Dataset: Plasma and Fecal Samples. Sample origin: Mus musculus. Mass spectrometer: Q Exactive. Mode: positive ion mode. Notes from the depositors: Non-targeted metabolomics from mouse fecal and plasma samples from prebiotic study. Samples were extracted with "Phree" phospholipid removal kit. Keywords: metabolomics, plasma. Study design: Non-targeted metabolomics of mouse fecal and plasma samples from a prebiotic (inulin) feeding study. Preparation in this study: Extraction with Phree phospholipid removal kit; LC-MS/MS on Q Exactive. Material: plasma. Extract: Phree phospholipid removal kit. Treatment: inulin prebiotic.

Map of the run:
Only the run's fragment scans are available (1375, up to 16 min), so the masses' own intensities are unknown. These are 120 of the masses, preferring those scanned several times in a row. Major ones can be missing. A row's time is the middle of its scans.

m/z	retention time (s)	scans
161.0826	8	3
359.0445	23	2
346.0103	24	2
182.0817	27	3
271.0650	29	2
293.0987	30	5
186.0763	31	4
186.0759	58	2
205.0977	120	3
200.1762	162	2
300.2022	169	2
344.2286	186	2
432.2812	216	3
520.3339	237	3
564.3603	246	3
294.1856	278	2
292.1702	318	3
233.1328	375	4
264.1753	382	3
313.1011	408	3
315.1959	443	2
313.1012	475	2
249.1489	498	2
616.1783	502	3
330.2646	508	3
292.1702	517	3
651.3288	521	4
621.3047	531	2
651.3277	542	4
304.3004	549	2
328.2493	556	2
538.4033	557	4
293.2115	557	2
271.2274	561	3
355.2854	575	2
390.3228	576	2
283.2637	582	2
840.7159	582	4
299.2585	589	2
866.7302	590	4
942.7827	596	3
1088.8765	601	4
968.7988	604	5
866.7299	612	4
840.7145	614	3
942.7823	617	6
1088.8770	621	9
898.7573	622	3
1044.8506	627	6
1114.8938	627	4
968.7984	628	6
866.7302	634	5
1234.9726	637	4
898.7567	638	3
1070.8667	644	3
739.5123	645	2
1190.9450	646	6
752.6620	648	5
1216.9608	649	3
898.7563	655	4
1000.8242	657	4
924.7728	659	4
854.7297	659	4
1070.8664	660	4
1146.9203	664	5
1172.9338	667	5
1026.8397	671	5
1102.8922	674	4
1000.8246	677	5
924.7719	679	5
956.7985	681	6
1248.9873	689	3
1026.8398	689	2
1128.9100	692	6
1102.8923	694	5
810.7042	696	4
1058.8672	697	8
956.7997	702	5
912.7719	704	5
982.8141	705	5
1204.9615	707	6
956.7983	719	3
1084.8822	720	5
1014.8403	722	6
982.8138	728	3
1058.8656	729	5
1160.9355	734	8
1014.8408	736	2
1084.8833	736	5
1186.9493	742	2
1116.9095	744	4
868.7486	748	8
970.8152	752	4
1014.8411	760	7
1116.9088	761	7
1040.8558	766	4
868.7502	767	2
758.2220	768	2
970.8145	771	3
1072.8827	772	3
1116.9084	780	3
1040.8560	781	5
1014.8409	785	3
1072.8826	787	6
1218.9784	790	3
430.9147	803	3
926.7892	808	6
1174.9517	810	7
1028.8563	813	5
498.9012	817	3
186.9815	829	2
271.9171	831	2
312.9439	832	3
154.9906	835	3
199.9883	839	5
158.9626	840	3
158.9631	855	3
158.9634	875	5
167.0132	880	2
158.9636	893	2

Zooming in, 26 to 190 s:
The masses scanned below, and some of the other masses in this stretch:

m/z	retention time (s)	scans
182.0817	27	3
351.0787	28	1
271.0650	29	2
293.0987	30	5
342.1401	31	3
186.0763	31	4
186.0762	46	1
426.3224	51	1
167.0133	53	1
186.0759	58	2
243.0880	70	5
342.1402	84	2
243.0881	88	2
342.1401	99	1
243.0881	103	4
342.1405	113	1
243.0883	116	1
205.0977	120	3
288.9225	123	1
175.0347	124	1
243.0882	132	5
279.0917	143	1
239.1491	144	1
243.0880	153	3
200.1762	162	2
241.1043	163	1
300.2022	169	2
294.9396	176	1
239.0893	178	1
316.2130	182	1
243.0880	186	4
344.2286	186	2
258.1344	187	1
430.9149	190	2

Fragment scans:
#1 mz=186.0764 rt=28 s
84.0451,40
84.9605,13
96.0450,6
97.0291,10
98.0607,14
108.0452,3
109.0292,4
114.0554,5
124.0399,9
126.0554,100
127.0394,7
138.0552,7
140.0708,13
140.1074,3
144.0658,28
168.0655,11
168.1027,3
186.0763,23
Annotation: Ion formula C8H12NO4+; adduct and structure open. Estimated probability 1.00.
Assigned peaks:
- 186.0763 = C8H12NO4+ precursor
- 168.0655 = C8H10NO3+ (H2O lost)
- 144.0658 = C6H10NO3+ (C2H2O lost)
- 140.0708 = C7H10NO2+ (CH2O2 lost)
- 138.0552 = C7H8NO2+ (CH4O2 lost)
- 127.0394 = C6H7O3+ (C2H5NO lost)
- 126.0554 = C6H8NO2+ (C2H4O2 lost)
- 124.0399 = C6H6NO2+ (C2H6O2 lost)
- 114.0554 = C5H8NO2+ (C3H4O2 lost)
- 98.0607 = C5H8NO+ (C3H4O3 lost)
- 97.0291 = C5H5O2+ (C3H7NO2 lost)
- 96.0450 = C5H6NO+ (C3H6O3 lost)
- 84.0451 = C4H6NO+

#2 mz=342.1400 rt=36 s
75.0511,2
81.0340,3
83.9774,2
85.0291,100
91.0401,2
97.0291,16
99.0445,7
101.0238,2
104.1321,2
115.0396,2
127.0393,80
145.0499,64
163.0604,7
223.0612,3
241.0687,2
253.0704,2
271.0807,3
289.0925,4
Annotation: C12H24NO10+; most likely C12H20O10 as [M+NH4]+. No structure assigned. Estimated probability 1.00.
Assigned peaks:
- 163.0604 = C6H11O5+
- 145.0499 = C6H9O4+
- 127.0393 = C6H7O3+
- 99.0445 = C5H7O2+
- 97.0291 = C5H5O2+
- 85.0291 = C4H5O2+
Candidates for C12H20O10 [M+NH4]+, with the chance of each:
- bis-fructose 2',1:2,1'-dianhydride, OCC1OC2(COC3(CO2)OC(CO)C(O)C3O)C(O)C1O: 11%
- OCC1OC(O)C(O)C(O)C1OC1OC2COC(C2O)C1O: 10%
- OCC1OC2OCC3(OCC(O)C(O)C3O)OC2C(O)C1O: 10%
- OCC1OC2OC3C(OC(CO)C(O)C3O)OC2C(O)C1O: 10%
- OCC1OC2OCC3(OC(CO)C(O)C3O)OC2C(O)C1O: 9%
- other: 50%

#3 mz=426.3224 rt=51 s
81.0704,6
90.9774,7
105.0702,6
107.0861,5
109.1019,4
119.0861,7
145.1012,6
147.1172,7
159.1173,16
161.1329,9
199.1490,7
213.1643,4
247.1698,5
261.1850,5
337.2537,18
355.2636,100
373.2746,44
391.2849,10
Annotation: [M+NH4]+ of C24H40O5: Muricholic acid, CC(CCC(=O)O)C1CCC2C3C(O)C(O)C4CC(O)CCC4(C)C3CCC12C, or an isomer much like it. Estimated probability 0.91.
Assigned peaks:
- 391.2849 = C24H39O4+ (H2O + NH3 lost)
- 373.2746 = C24H37O3+ (2 H2O + NH3 lost)
- 355.2636 = C24H35O2+
- 337.2537 = C24H33O+
- 213.1643 = C16H21+
- 199.1490 = C15H19+
- 161.1329 = C12H17+
- 159.1173 = C12H15+
- 147.1172 = C11H15+
- 145.1012 = C11H13+
- 119.0861 = C9H11+
- 109.1019 = C8H13+
- 107.0861 = C8H11+
- 105.0702 = C8H9+
- 81.0704 = C6H9+
Candidates for C24H40O5 [M+NH4]+, with the chance of each:
- Muricholic acid, CC(CCC(=O)O)C1CCC2C3C(O)C(O)C4CC(O)CCC4(C)C3CCC12C: 35%
- CC(CCC(=O)O)C1CCC2C3C(O)CC4CC(O)CCC4(C)C3C(O)CC12C: 5%
- other: 60%

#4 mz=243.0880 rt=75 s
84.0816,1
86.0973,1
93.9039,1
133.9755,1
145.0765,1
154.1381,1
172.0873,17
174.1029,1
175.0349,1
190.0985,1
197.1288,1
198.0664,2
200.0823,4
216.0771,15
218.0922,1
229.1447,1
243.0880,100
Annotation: Level 2: lumichrome | C12H10N4O2 | [M+H]+ | Cc1cc2nc3nc(O)nc(O)c3nc2cc1C Isomers are not excluded.
Assigned peaks:
- 243.0880 = C12H11N4O2+ precursor
- 216.0771 = C11H10N3O2+ (HCN lost)
- 200.0823 = C11H10N3O+ (HNCO lost)
- 198.0664 = C11H8N3O+ (CH3NO lost)
- 172.0873 = C10H10N3+ (C2HNO2 lost)

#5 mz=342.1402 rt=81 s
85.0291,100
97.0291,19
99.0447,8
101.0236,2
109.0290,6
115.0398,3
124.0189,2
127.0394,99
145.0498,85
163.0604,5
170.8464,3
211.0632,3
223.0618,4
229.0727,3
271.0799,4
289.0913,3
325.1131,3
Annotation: C12H24NO10+; most likely C12H20O10 as [M+NH4]+. No structure assigned. Estimated probability 1.00.
Assigned peaks:
- 163.0604 = C6H11O5+
- 145.0498 = C6H9O4+
- 127.0394 = C6H7O3+
- 109.0290 = C6H5O2+
- 99.0447 = C5H7O2+
- 97.0291 = C5H5O2+
- 85.0291 = C4H5O2+
Candidates for C12H20O10 [M+NH4]+, with the chance of each:
- bis-fructose 2',1:2,1'-dianhydride, OCC1OC2(COC3(CO2)OC(CO)C(O)C3O)C(O)C1O: 11%
- OCC1OC(O)C(O)C(O)C1OC1OC2COC(C2O)C1O: 10%
- OCC1OC2OCC3(OCC(O)C(O)C3O)OC2C(O)C1O: 10%
- OCC1OC2OC3C(OC(CO)C(O)C3O)OC2C(O)C1O: 10%
- OCC1OC2OCC3(OC(CO)C(O)C3O)OC2C(O)C1O: 9%
- other: 50%

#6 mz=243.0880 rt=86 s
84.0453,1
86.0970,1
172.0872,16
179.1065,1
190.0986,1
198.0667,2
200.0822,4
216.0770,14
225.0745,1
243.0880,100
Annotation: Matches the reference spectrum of lumichrome. Formula C12H10N4O2, ion [M+H]+, structure Cc1cc2nc3nc(O)nc(O)c3nc2cc1C.
Assigned peaks:
- 243.0880 = C12H11N4O2+ precursor
- 216.0770 = C11H10N3O2+ (HCN lost)
- 200.0822 = C11H10N3O+ (HNCO lost)
- 198.0667 = C11H8N3O+ (CH3NO lost)
- 172.0872 = C10H10N3+ (C2HNO2 lost)

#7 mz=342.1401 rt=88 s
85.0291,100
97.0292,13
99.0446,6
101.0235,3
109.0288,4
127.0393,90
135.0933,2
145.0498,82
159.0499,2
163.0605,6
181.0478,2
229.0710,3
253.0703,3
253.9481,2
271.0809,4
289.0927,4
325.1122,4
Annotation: C12H24NO10+; most likely C12H20O10 as [M+NH4]+. No structure assigned. Estimated probability 1.00.
Assigned peaks:
- 289.0927 = C12H17O8+ (2 H2O + NH3 lost)
- 163.0605 = C6H11O5+
- 145.0498 = C6H9O4+
- 127.0393 = C6H7O3+
- 99.0446 = C5H7O2+
- 97.0292 = C5H5O2+
- 85.0291 = C4H5O2+
Candidates for C12H20O10 [M+NH4]+, with the chance of each:
- bis-fructose 2',1:2,1'-dianhydride, OCC1OC2(COC3(CO2)OC(CO)C(O)C3O)C(O)C1O: 11%
- OCC1OC(O)C(O)C(O)C1OC1OC2COC(C2O)C1O: 10%
- OCC1OC2OCC3(OCC(O)C(O)C3O)OC2C(O)C1O: 10%
- OCC1OC2OC3C(OC(CO)C(O)C3O)OC2C(O)C1O: 10%
- OCC1OC2OCC3(OC(CO)C(O)C3O)OC2C(O)C1O: 9%
- other: 50%

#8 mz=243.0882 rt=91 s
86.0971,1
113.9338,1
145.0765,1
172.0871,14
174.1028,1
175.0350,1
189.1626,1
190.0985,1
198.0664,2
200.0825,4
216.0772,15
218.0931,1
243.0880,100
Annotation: Putatively lumichrome (C12H10N4O2, [M+H]+): Cc1cc2nc3nc(O)nc(O)c3nc2cc1C A positional isomer or stereoisomer could give the same spectrum.
Assigned peaks:
- 243.0880 = C12H11N4O2+ precursor
- 216.0772 = C11H10N3O2+ (HCN lost)
- 200.0825 = C11H10N3O+ (HNCO lost)
- 198.0664 = C11H8N3O+ (CH3NO lost)
- 172.0871 = C10H10N3+ (C2HNO2 lost)

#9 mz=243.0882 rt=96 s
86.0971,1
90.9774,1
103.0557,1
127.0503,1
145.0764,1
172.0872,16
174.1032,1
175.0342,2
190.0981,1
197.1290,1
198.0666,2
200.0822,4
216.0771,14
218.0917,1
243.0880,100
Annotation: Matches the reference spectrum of lumichrome. Formula C12H10N4O2, ion [M+H]+, structure Cc1cc2nc3nc(O)nc(O)c3nc2cc1C.
Assigned peaks:
- 243.0880 = C12H11N4O2+ precursor
- 216.0771 = C11H10N3O2+ (HCN lost)
- 200.0822 = C11H10N3O+ (HNCO lost)
- 198.0666 = C11H8N3O+ (CH3NO lost)
- 172.0872 = C10H10N3+ (C2HNO2 lost)

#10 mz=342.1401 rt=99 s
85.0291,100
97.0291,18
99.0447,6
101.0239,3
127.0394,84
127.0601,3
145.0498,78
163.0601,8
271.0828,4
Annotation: C12H24NO10+; most likely C12H20O10 as [M+NH4]+. No structure assigned. Estimated probability 1.00.
Assigned peaks:
- 271.0828 = C12H15O7+
- 163.0601 = C6H11O5+
- 145.0498 = C6H9O4+
- 127.0394 = C6H7O3+
- 99.0447 = C5H7O2+
- 97.0291 = C5H5O2+
- 85.0291 = C4H5O2+
Candidates for C12H20O10 [M+NH4]+, with the chance of each:
- bis-fructose 2',1:2,1'-dianhydride, OCC1OC2(COC3(CO2)OC(CO)C(O)C3O)C(O)C1O: 11%
- OCC1OC(O)C(O)C(O)C1OC1OC2COC(C2O)C1O: 10%
- OCC1OC2OCC3(OCC(O)C(O)C3O)OC2C(O)C1O: 10%
- OCC1OC2OC3C(OC(CO)C(O)C3O)OC2C(O)C1O: 10%
- OCC1OC2OCC3(OC(CO)C(O)C3O)OC2C(O)C1O: 9%
- other: 50%

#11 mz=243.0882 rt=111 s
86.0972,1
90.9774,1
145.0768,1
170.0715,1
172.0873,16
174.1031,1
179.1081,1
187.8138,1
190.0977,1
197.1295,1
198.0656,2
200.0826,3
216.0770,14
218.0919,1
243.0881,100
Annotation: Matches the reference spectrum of lumichrome. Formula C12H10N4O2, ion [M+H]+, structure c1(O)nc(O)nc2nc3cc(C)c(C)cc3nc12.
Assigned peaks:
- 243.0881 = C12H11N4O2+ precursor
- 216.0770 = C11H10N3O2+ (HCN lost)
- 200.0826 = C11H10N3O+ (HNCO lost)
- 172.0873 = C10H10N3+ (C2HNO2 lost)

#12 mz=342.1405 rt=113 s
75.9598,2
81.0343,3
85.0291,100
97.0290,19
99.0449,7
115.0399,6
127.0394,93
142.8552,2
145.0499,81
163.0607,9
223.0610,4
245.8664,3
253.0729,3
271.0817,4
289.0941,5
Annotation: C12H24NO10+; most likely C12H20O10 as [M+NH4]+. No structure assigned. Estimated probability 1.00.
Assigned peaks:
- 223.0610 = C11H11O5+
- 163.0607 = C6H11O5+
- 145.0499 = C6H9O4+
- 127.0394 = C6H7O3+
- 115.0399 = C5H7O3+
- 99.0449 = C5H7O2+
- 97.0290 = C5H5O2+
- 85.0291 = C4H5O2+
Candidates for C12H20O10 [M+NH4]+, with the chance of each:
- bis-fructose 2',1:2,1'-dianhydride, OCC1OC2(COC3(CO2)OC(CO)C(O)C3O)C(O)C1O: 11%
- OCC1OC(O)C(O)C(O)C1OC1OC2COC(C2O)C1O: 10%
- OCC1OC2OCC3(OCC(O)C(O)C3O)OC2C(O)C1O: 10%
- OCC1OC2OC3C(OC(CO)C(O)C3O)OC2C(O)C1O: 10%
- OCC1OC2OCC3(OC(CO)C(O)C3O)OC2C(O)C1O: 9%
- other: 50%

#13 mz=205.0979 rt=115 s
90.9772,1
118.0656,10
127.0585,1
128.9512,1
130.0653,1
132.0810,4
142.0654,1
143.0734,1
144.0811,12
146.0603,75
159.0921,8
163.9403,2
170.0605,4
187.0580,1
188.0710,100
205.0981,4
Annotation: C11H12N2O2, seen as [M+H]+. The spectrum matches Tryptophan, NC(Cc1c[nH]c2ccccc12)C(=O)O (MSI level 2). Could also be O=C(O)CNCc1c[nH]c2ccccc12.
Assigned peaks:
- 205.0981 = C11H13N2O2+ precursor
- 188.0710 = C11H10NO2+ (NH3 lost)
- 170.0605 = C11H8NO+ (H2O + NH3 lost)
- 159.0921 = C10H11N2+ (CH2O2 lost)
- 146.0603 = C9H8NO+ (C2H5NO lost)
- 144.0811 = C10H10N+ (CH3NO2 lost)
- 142.0654 = C10H8N+ (CH5NO2 lost)
- 132.0810 = C9H10N+ (C2H3NO2 lost)
- 130.0653 = C9H8N+ (C2H5NO2 lost)
- 118.0656 = C8H8N+ (C3H5NO2 lost)

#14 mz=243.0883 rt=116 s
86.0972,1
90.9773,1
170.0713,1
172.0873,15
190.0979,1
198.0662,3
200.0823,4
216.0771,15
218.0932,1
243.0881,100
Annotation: [M+H]+ of lumichrome (C12H10N4O2); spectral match. Cc1cc2nc3nc(O)nc(O)c3nc2cc1C.
Assigned peaks:
- 243.0881 = C12H11N4O2+ precursor
- 216.0771 = C11H10N3O2+ (HCN lost)
- 200.0823 = C11H10N3O+ (HNCO lost)
- 198.0662 = C11H8N3O+ (CH3NO lost)
- 172.0873 = C10H10N3+ (C2HNO2 lost)

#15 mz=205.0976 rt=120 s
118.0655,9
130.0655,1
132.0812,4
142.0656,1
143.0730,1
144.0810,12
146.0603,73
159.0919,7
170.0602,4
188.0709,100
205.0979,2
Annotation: Neutral formula C11H12N2O2 ([M+H]+); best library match Tryptophan, SMILES NC(Cc1c[nH]c2ccccc12)C(=O)O. The isomer O=C(O)CNCc1c[nH]c2ccccc12 fits about as well.
Assigned peaks:
- 205.0979 = C11H13N2O2+ precursor
- 188.0709 = C11H10NO2+ (NH3 lost)
- 170.0602 = C11H8NO+ (H2O + NH3 lost)
- 159.0919 = C10H11N2+ (CH2O2 lost)
- 146.0603 = C9H8NO+ (C2H5NO lost)
- 144.0810 = C10H10N+ (CH3NO2 lost)
- 142.0656 = C10H8N+ (CH5NO2 lost)
- 132.0812 = C9H10N+ (C2H3NO2 lost)
- 130.0655 = C9H8N+ (C2H5NO2 lost)
- 118.0655 = C8H8N+ (C3H5NO2 lost)

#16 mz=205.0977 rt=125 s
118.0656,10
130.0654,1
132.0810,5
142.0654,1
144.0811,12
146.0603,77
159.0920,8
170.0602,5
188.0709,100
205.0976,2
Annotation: Putatively Tryptophan (C11H12N2O2, [M+H]+): O=C(O)C(N)Cc1c[nH]c2ccccc12 Alternative with the same formula: O=C(O)CNCc1c[nH]c2ccccc12.
Assigned peaks:
- 205.0976 = C11H13N2O2+ precursor
- 188.0709 = C11H10NO2+ (NH3 lost)
- 170.0602 = C11H8NO+ (H2O + NH3 lost)
- 159.0920 = C10H11N2+ (CH2O2 lost)
- 146.0603 = C9H8NO+ (C2H5NO lost)
- 144.0811 = C10H10N+ (CH3NO2 lost)
- 142.0654 = C10H8N+ (CH5NO2 lost)
- 132.0810 = C9H10N+ (C2H3NO2 lost)
- 130.0654 = C9H8N+ (C2H5NO2 lost)
- 118.0656 = C8H8N+ (C3H5NO2 lost)

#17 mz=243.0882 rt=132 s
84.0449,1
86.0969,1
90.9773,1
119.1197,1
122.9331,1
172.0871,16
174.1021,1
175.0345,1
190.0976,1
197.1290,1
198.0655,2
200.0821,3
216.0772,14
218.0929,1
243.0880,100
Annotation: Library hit: lumichrome; C12H10N4O2; [M+H]+; Cc1cc2nc3nc(O)nc(O)c3nc2cc1C.
Assigned peaks:
- 243.0880 = C12H11N4O2+ precursor
- 216.0772 = C11H10N3O2+ (HCN lost)
- 200.0821 = C11H10N3O+ (HNCO lost)
- 172.0871 = C10H10N3+ (C2HNO2 lost)

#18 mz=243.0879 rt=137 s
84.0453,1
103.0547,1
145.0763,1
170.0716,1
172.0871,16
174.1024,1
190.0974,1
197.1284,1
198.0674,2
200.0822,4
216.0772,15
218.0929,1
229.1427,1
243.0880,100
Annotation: lumichrome, C12H10N4O2, [M+H]+, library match (level 2). SMILES Cc1cc2nc3nc(O)nc(O)c3nc2cc1C No standard was run, so an isomer is possible.
Assigned peaks:
- 243.0880 = C12H11N4O2+ precursor
- 216.0772 = C11H10N3O2+ (HCN lost)
- 200.0822 = C11H10N3O+ (HNCO lost)
- 198.0674 = C11H8N3O+ (CH3NO lost)
- 172.0871 = C10H10N3+ (C2HNO2 lost)

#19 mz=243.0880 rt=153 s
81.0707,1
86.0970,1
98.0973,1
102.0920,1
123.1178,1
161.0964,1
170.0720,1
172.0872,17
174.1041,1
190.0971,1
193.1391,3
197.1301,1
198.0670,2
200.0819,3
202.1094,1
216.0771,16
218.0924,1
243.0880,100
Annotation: Neutral formula C12H10N4O2 ([M+H]+); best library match lumichrome, SMILES Cc1cc2nc3nc(O)nc(O)c3nc2cc1C.
Assigned peaks:
- 243.0880 = C12H11N4O2+ precursor
- 216.0771 = C11H10N3O2+ (HCN lost)
- 200.0819 = C11H10N3O+ (HNCO lost)
- 198.0670 = C11H8N3O+ (CH3NO lost)
- 172.0872 = C10H10N3+ (C2HNO2 lost)
- 170.0720 = C10H8N3+ (C2H3NO2 lost)

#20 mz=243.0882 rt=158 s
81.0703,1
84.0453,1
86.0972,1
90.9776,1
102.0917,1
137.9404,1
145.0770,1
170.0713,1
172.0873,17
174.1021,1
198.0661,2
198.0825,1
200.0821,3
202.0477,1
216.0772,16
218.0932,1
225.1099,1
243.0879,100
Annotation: C12H10N4O2, seen as [M+H]+. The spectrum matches lumichrome, Cc1cc2nc3nc(O)nc(O)c3nc2cc1C (MSI level 2). Isomers are not excluded.
Assigned peaks:
- 243.0879 = C12H11N4O2+ precursor
- 216.0772 = C11H10N3O2+ (HCN lost)
- 200.0821 = C11H10N3O+ (HNCO lost)
- 198.0661 = C11H8N3O+ (CH3NO lost)
- 172.0873 = C10H10N3+ (C2HNO2 lost)
- 170.0713 = C10H8N3+ (C2H3NO2 lost)
- 145.0770 = C9H9N2+ (C3H2N2O2 lost)

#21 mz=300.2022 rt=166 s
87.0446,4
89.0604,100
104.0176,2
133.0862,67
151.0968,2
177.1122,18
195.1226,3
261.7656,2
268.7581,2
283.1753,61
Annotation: Best structure, with high confidence: Hexaethylene glycol, OCCOCCOCCOCCOCCOCCO (C12H26O7, [M+NH4]+). Estimated probability 0.95.
Assigned peaks:
- 283.1753 = C12H27O7+ (NH3 lost)
- 133.0862 = C6H13O3+ (piece *CCOCCOCCO)
- 89.0604 = C4H9O2+ (piece *CCOCCO)
Candidates for C12H26O7 [M+NH4]+, with the chance of each:
- Hexaethylene glycol, OCCOCCOCCOCCOCCOCCO: 95%
- other: 5%

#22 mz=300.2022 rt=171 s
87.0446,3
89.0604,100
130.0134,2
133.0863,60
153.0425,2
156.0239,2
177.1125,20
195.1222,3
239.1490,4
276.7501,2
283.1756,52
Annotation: Best structure, with high confidence: Hexaethylene glycol, OCCOCCOCCOCCOCCOCCO (C12H26O7, [M+NH4]+). Estimated probability 0.95.
Assigned peaks:
- 283.1756 = C12H27O7+ (NH3 lost)
- 239.1490 = C10H23O6+ (piece *OCCOCCOCCOCCOCCO)
- 133.0863 = C6H13O3+ (piece *CCOCCOCCO)
- 89.0604 = C4H9O2+ (piece *CCOCCO)
Candidates for C12H26O7 [M+NH4]+, with the chance of each:
- Hexaethylene glycol, OCCOCCOCCOCCOCCOCCO: 95%
- other: 5%

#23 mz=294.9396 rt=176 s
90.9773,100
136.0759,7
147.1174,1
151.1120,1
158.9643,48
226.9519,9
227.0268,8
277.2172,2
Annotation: Reads as salt cluster ion. Estimated probability 0.80.

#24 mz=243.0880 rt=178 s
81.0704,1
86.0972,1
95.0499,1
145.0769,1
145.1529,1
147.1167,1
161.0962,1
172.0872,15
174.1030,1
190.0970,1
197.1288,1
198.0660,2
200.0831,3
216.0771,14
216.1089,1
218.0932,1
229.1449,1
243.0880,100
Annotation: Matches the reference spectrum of lumichrome. Formula C12H10N4O2, ion [M+H]+, structure Cc1cc2nc3nc(O)nc(O)c3nc2cc1C.
Assigned peaks:
- 243.0880 = C12H11N4O2+ precursor
- 216.0771 = C11H10N3O2+ (HCN lost)
- 200.0831 = C11H10N3O+ (HNCO lost)
- 198.0660 = C11H8N3O+ (CH3NO lost)
- 172.0872 = C10H10N3+ (C2HNO2 lost)

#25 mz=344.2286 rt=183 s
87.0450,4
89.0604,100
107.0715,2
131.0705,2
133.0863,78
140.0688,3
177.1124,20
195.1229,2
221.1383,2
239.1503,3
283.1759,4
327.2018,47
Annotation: Best structure, with high confidence: heptaethylene glycol, OCCOCCOCCOCCOCCOCCOCCO (C14H30O8, [M+NH4]+). Estimated probability 0.96. Likely class: Organooxygen compounds.
Assigned peaks:
- 327.2018 = C14H31O8+ (NH3 lost)
- 283.1759 = C12H27O7+ (piece *OCCOCCOCCOCCOCCOCCO)
- 177.1124 = C8H17O4+ (piece *CCOCCOCCOCCO)
- 133.0863 = C6H13O3+ (piece *CCOCCOCCO)
- 89.0604 = C4H9O2+ (piece *CCOCCO)
Candidates for C14H30O8 [M+NH4]+, with the chance of each:
- heptaethylene glycol, OCCOCCOCCOCCOCCOCCOCCO: 96%
- other: 4%

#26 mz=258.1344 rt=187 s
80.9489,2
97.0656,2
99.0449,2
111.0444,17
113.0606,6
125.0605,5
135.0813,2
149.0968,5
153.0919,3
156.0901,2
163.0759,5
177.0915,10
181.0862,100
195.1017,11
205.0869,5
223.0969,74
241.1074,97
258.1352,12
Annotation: Ion formula C12H20NO5+; adduct and structure open. Estimated probability 1.00.
Assigned peaks:
- 258.1352 = C12H20NO5+ precursor
- 241.1074 = C12H17O5+ (NH3 lost)
- 223.0969 = C12H15O4+ (H2O + NH3 lost)
- 205.0869 = C12H13O3+ (2 H2O + NH3 lost)
- 195.1017 = C11H15O3+ (CH5NO2 lost)
- 181.0862 = C10H13O3+ (C2H7NO2 lost)
- 177.0915 = C11H13O2+
- 163.0759 = C10H11O2+
- 149.0968 = C10H13O+
- 125.0605 = C7H9O2+
- 113.0606 = C6H9O2+
- 111.0444 = C6H7O2+

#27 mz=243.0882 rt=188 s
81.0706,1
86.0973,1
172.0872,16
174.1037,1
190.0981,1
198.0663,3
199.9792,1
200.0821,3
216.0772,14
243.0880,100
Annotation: [M+H]+, C12H10N4O2, Cc1cc2nc3nc(O)nc(O)c3nc2cc1C, lumichrome [level 2].
Assigned peaks:
- 243.0880 = C12H11N4O2+ precursor
- 216.0772 = C11H10N3O2+ (HCN lost)
- 200.0821 = C11H10N3O+ (HNCO lost)
- 198.0663 = C11H8N3O+ (CH3NO lost)
- 172.0872 = C10H10N3+ (C2HNO2 lost)

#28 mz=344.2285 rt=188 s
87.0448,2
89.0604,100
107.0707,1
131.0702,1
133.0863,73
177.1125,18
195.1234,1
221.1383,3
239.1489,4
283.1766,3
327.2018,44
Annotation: Best structure, with high confidence: heptaethylene glycol, OCCOCCOCCOCCOCCOCCOCCO (C14H30O8, [M+NH4]+). Estimated probability 0.96.
Assigned peaks:
- 327.2018 = C14H31O8+ (NH3 lost)
- 177.1125 = C8H17O4+ (piece *CCOCCOCCOCCO)
- 133.0863 = C6H13O3+ (piece *CCOCCOCCO)
- 89.0604 = C4H9O2+ (piece *CCOCCO)
Candidates for C14H30O8 [M+NH4]+, with the chance of each:
- heptaethylene glycol, OCCOCCOCCOCCOCCOCCOCCO: 96%
- other: 4%

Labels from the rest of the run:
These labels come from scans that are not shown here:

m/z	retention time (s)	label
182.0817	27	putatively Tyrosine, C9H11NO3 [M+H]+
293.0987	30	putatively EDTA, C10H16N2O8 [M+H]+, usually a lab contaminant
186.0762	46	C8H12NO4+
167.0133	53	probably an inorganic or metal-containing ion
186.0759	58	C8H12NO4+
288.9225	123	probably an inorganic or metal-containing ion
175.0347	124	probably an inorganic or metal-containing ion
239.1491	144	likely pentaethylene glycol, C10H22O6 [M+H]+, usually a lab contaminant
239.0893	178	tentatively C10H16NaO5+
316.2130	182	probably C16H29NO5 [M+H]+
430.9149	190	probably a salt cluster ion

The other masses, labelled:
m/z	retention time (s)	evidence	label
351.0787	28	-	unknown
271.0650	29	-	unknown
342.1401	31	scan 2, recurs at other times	probably C12H20O10 [M+NH4]+ (perhaps background, or a peak's tail)
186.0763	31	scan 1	C8H12NO4+
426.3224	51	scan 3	Muricholic acid or an isomer, C24H40O5 [M+NH4]+
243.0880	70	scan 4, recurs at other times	putatively lumichrome, C12H10N4O2 [M+H]+ (perhaps background, or a peak's tail)
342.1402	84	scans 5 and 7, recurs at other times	probably C12H20O10 [M+NH4]+ (perhaps background, or a peak's tail)
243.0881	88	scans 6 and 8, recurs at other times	putatively lumichrome, C12H10N4O2 [M+H]+ (perhaps background, or a peak's tail)
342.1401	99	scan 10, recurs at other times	probably C12H20O10 [M+NH4]+ (perhaps background, or a peak's tail)
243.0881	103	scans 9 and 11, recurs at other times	putatively lumichrome, C12H10N4O2 [M+H]+ (perhaps background, or a peak's tail)
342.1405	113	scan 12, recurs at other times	probably C12H20O10 [M+NH4]+ (perhaps background, or a peak's tail)
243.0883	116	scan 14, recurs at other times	putatively lumichrome, C12H10N4O2 [M+H]+ (perhaps background, or a peak's tail)
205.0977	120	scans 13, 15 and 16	putatively Tryptophan or an isomer, C11H12N2O2 [M+H]+
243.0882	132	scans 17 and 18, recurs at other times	putatively lumichrome, C12H10N4O2 [M+H]+ (perhaps background, or a peak's tail)
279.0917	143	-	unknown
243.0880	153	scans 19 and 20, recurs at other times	putatively lumichrome, C12H10N4O2 [M+H]+ (perhaps background, or a peak's tail)
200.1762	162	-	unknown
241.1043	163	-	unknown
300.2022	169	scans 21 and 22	Hexaethylene glycol, C12H26O7 [M+NH4]+, usually a lab contaminant
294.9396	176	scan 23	probably a salt cluster ion
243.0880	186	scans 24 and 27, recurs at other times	putatively lumichrome, C12H10N4O2 [M+H]+ (perhaps background, or a peak's tail)
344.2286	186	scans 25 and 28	heptaethylene glycol, C14H30O8 [M+NH4]+, usually a lab contaminant
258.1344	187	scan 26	C12H20NO5+